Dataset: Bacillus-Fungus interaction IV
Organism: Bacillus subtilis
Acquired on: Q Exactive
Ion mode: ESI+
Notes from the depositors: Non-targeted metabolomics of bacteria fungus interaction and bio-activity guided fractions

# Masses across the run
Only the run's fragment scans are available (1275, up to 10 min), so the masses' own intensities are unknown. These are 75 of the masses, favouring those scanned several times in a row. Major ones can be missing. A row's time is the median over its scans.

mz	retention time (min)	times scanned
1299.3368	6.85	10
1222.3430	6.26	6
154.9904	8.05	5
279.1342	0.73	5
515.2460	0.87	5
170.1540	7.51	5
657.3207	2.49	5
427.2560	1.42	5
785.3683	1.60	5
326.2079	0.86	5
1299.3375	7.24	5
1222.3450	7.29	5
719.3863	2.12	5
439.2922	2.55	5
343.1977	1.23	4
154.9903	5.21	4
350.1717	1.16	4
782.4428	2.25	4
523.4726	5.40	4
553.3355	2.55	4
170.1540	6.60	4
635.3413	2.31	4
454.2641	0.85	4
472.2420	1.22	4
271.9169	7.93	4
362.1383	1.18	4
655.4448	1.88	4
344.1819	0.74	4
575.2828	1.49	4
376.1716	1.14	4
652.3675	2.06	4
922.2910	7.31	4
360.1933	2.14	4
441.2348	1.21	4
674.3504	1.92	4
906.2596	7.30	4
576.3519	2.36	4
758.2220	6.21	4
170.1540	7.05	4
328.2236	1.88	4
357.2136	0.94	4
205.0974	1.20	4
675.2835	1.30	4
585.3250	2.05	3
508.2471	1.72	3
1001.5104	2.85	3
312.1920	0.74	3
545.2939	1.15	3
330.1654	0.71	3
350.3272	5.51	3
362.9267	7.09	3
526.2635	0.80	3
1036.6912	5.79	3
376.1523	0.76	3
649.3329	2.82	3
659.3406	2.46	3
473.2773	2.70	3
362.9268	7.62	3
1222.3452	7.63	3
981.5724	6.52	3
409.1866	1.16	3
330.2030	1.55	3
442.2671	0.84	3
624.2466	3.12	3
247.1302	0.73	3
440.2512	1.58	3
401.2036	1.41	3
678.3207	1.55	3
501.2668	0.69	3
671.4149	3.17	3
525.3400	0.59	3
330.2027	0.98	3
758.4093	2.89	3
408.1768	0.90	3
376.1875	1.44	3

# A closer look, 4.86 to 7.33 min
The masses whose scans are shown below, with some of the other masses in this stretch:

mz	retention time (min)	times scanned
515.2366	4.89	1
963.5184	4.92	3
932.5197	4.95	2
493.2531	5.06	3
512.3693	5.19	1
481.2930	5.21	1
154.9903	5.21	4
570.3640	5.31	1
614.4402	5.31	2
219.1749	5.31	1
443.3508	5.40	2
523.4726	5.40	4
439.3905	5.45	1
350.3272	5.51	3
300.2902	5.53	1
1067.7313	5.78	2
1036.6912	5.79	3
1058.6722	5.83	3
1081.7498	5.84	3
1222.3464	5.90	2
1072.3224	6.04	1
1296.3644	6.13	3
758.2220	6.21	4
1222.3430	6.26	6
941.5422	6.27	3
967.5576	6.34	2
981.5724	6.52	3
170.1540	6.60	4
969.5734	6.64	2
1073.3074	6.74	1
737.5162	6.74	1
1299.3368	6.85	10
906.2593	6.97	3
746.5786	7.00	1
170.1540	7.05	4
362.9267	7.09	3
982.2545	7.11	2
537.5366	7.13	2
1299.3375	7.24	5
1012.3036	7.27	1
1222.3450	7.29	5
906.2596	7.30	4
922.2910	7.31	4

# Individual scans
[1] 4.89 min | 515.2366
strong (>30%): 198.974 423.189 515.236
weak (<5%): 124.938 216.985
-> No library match. Ranked ion formulas (unconfirmed): C22H35N4O10+, score 0.10.

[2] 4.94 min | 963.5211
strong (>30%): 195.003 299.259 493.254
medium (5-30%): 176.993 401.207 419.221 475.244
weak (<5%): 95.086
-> Tentative composition C42H86NaO18P2+. Class: Glycerophospholipids.
Fragment ions: m/z 299.259 C18H35O3+ | m/z 195.003 C3H9NaO6P+ | m/z 176.993 C3H7NaO5P+

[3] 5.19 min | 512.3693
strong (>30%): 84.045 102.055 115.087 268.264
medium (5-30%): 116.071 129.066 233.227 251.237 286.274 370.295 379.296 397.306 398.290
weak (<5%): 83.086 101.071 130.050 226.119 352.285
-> Ion C27H50N3O6+, likely [M+H]+ of C27H49N3O6; structure open. Class: Carboxylic acids and derivatives.
Ranked candidates for C27H49N3O6 [M+H]+: CCCCCCCCCCCCCCC(O)CC(=O)NC(CCC(=O)O)C(=O)N1CCCC1C(N)=O (in silico) (0.06) | CCCCCCCCCCCCCCC(O)CC(=O)NC(CCC(=O)O)C(=O)NC1CCCNC1=O (in silico) (0.04) | not listed (0.90)
Fragment ions: m/z 398.290 C22H40NO5+ | m/z 397.306 C22H41N2O4+ | m/z 379.296 C22H39N2O3+ | m/z 370.295 C21H40NO4+ | m/z 286.274 C17H36NO2+ | m/z 268.264 C17H34NO+ | m/z 251.237 C17H31O+ | m/z 233.227 C17H29+ | m/z 130.050 C5H8NO3+ | m/z 129.066 C5H9N2O2+ | m/z 116.071 C5H10NO2+ | m/z 115.087 C5H11N2O+ | m/z 102.055 C4H8NO2+ | m/z 84.045 C4H6NO+

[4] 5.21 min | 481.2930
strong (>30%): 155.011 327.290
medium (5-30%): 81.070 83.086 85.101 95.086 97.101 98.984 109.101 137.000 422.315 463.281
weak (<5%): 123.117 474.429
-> Tentative composition C23H46O8P+.
Fragment ions: m/z 463.281 C23H44O7P+ loss of H2O | m/z 327.290 C20H39O3+ | m/z 155.011 C3H8O5P+ | m/z 137.000 C3H6O4P+ | m/z 109.101 C8H13+ | m/z 98.984 H4O4P+ | m/z 97.101 C7H13+ | m/z 95.086 C7H11+ | m/z 85.101 C6H13+ | m/z 83.086 C6H11+ | m/z 81.070 C6H9+

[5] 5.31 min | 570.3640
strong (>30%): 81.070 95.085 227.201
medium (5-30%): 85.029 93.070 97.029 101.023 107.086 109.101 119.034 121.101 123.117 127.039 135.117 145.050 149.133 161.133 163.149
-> Tentative composition C28H53NNaO9+. This ion alone may not settle the call.
Fragment ions: m/z 227.201 C14H27O2+ | m/z 163.149 C12H19+ | m/z 161.133 C12H17+ | m/z 149.133 C11H17+ | m/z 145.050 C6H9O4+ | m/z 135.117 C10H15+ | m/z 127.039 C6H7O3+ | m/z 123.117 C9H15+ | m/z 121.101 C9H13+ | m/z 119.034 C4H7O4+ | m/z 109.101 C8H13+ | m/z 107.086 C8H11+ | m/z 101.023 C4H5O3+ | m/z 97.029 C5H5O2+ | m/z 95.085 C7H11+ | m/z 93.070 C7H9+ | m/z 85.029 C4H5O2+ | m/z 81.070 C6H9+

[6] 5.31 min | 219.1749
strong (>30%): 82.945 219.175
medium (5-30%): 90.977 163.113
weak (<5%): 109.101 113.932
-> Ion formula C15H23O+; adduct and structure open.

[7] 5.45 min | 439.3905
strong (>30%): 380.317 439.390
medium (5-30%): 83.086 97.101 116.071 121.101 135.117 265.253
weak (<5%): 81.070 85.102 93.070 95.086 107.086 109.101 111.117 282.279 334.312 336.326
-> Tentative composition C26H51N2O3+.
Fragment ions: m/z 439.390 precursor | m/z 380.317 C23H42NO3+ loss of C3H9N | m/z 336.326 C22H42NO+ | m/z 334.312 C22H40NO+ | m/z 265.253 C18H33O+ | m/z 135.117 C10H15+ | m/z 121.101 C9H13+ | m/z 116.071 C5H10NO2+ | m/z 111.117 C8H15+ | m/z 109.101 C8H13+ | m/z 97.101 C7H13+ | m/z 95.086 C7H11+ | m/z 93.070 C7H9+ | m/z 83.086 C6H11+ | m/z 81.070 C6H9+

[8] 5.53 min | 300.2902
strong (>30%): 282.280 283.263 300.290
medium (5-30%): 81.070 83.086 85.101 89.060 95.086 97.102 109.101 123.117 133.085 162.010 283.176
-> [M+H]+ of C18H37NO2; probably Palmitoylethanolamide, CCCCCCCCCCCCCCCC(=O)NCCO or a near isomer.
Fragment ions: m/z 300.290 precursor | m/z 283.263 C18H35O2+ loss of NH3 | m/z 282.280 C18H36NO+ loss of H2O | m/z 123.117 C9H15+ | m/z 109.101 C8H13+ | m/z 97.102 C7H13+ | m/z 95.086 C7H11+ | m/z 85.101 C6H13+ | m/z 83.086 C6H11+ | m/z 81.070 C6H9+

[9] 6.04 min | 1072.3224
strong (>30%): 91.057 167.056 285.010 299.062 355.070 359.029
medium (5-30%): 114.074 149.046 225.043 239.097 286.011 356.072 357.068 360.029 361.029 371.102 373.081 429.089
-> Likely siloxane background ion.

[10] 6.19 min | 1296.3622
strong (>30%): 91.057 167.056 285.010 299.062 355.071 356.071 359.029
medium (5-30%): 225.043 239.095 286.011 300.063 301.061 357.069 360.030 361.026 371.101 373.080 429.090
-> Likely siloxane background ion.

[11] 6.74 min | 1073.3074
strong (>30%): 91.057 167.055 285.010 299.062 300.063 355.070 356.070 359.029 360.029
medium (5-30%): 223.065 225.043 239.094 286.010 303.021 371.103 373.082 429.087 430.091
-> Likely siloxane background ion.

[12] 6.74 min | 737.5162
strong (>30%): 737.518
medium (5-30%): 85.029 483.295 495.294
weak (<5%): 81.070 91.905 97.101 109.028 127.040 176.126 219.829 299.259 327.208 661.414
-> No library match. No confident formula. By mass alone: 109.028 C6H5O2+, 97.101 C7H13+, 85.029 C4H5O2+, 81.070 C6H9+.

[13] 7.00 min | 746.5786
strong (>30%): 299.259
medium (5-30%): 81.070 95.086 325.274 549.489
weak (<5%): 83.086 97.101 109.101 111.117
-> Lipid: MGDG 15:0_17:1 (C41H76O10, [M+NH4]+). Chain lengths come from the fragments; sn-positions and double-bond positions are open.
Fragment ions: m/z 549.489 C35H65O4+ | m/z 325.274 C20H37O3+ | m/z 299.259 C18H35O3+ | m/z 95.086 C7H11+ | m/z 81.070 C6H9+

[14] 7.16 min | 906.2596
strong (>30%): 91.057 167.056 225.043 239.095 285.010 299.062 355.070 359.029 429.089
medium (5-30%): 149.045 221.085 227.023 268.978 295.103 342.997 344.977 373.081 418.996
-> Likely siloxane background ion.

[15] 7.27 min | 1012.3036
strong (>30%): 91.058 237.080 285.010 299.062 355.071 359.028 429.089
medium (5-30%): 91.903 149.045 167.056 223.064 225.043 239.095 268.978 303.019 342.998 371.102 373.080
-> Likely siloxane background ion.

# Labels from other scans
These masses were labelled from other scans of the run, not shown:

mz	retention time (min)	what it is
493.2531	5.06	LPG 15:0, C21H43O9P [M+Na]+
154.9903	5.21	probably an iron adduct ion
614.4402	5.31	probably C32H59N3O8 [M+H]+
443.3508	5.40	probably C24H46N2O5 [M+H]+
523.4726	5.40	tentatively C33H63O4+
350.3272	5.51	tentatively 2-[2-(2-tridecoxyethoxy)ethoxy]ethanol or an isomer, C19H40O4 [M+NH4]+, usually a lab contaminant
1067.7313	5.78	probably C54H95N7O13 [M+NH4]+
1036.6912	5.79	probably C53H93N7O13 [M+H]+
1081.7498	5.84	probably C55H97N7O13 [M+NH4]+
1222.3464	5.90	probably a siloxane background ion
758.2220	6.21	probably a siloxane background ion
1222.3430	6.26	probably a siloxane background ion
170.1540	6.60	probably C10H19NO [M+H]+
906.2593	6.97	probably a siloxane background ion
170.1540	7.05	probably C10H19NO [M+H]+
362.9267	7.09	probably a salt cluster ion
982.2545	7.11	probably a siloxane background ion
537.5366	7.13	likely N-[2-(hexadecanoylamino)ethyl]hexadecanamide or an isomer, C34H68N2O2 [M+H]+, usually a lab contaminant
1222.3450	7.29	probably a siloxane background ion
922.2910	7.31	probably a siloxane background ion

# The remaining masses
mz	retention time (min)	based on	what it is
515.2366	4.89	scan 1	unknown
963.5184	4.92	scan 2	tentatively C42H86NaO18P2+
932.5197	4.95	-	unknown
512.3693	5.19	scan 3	probably C27H49N3O6 [M+H]+
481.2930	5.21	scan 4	tentatively C23H46O8P+
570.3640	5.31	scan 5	tentatively C28H53NNaO9+
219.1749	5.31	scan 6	probably C15H23O+
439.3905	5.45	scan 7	tentatively C26H51N2O3+
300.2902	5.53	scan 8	likely Palmitoylethanolamide or an isomer, C18H37NO2 [M+H]+
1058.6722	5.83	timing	probably [M+Na]+ of the molecule that gives 1036.6912 (C53H93N7O13)
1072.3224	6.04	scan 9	probably a siloxane background ion
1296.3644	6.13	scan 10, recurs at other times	probably a siloxane background ion (perhaps background, or a peak's tail)
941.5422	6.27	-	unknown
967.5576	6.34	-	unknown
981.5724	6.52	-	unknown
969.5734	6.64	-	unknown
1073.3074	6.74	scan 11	probably a siloxane background ion
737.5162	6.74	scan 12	unknown
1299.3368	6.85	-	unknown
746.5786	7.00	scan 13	MGDG 15:0_17:1, C41H76O10 [M+NH4]+
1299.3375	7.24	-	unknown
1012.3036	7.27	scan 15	probably a siloxane background ion
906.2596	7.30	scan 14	probably a siloxane background ion

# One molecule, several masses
- At 5.79 min, 2 masses probably come from one molecule, C53H93N7O13: 1036.6912 [M+H]+ and 1058.6722 [M+Na]+.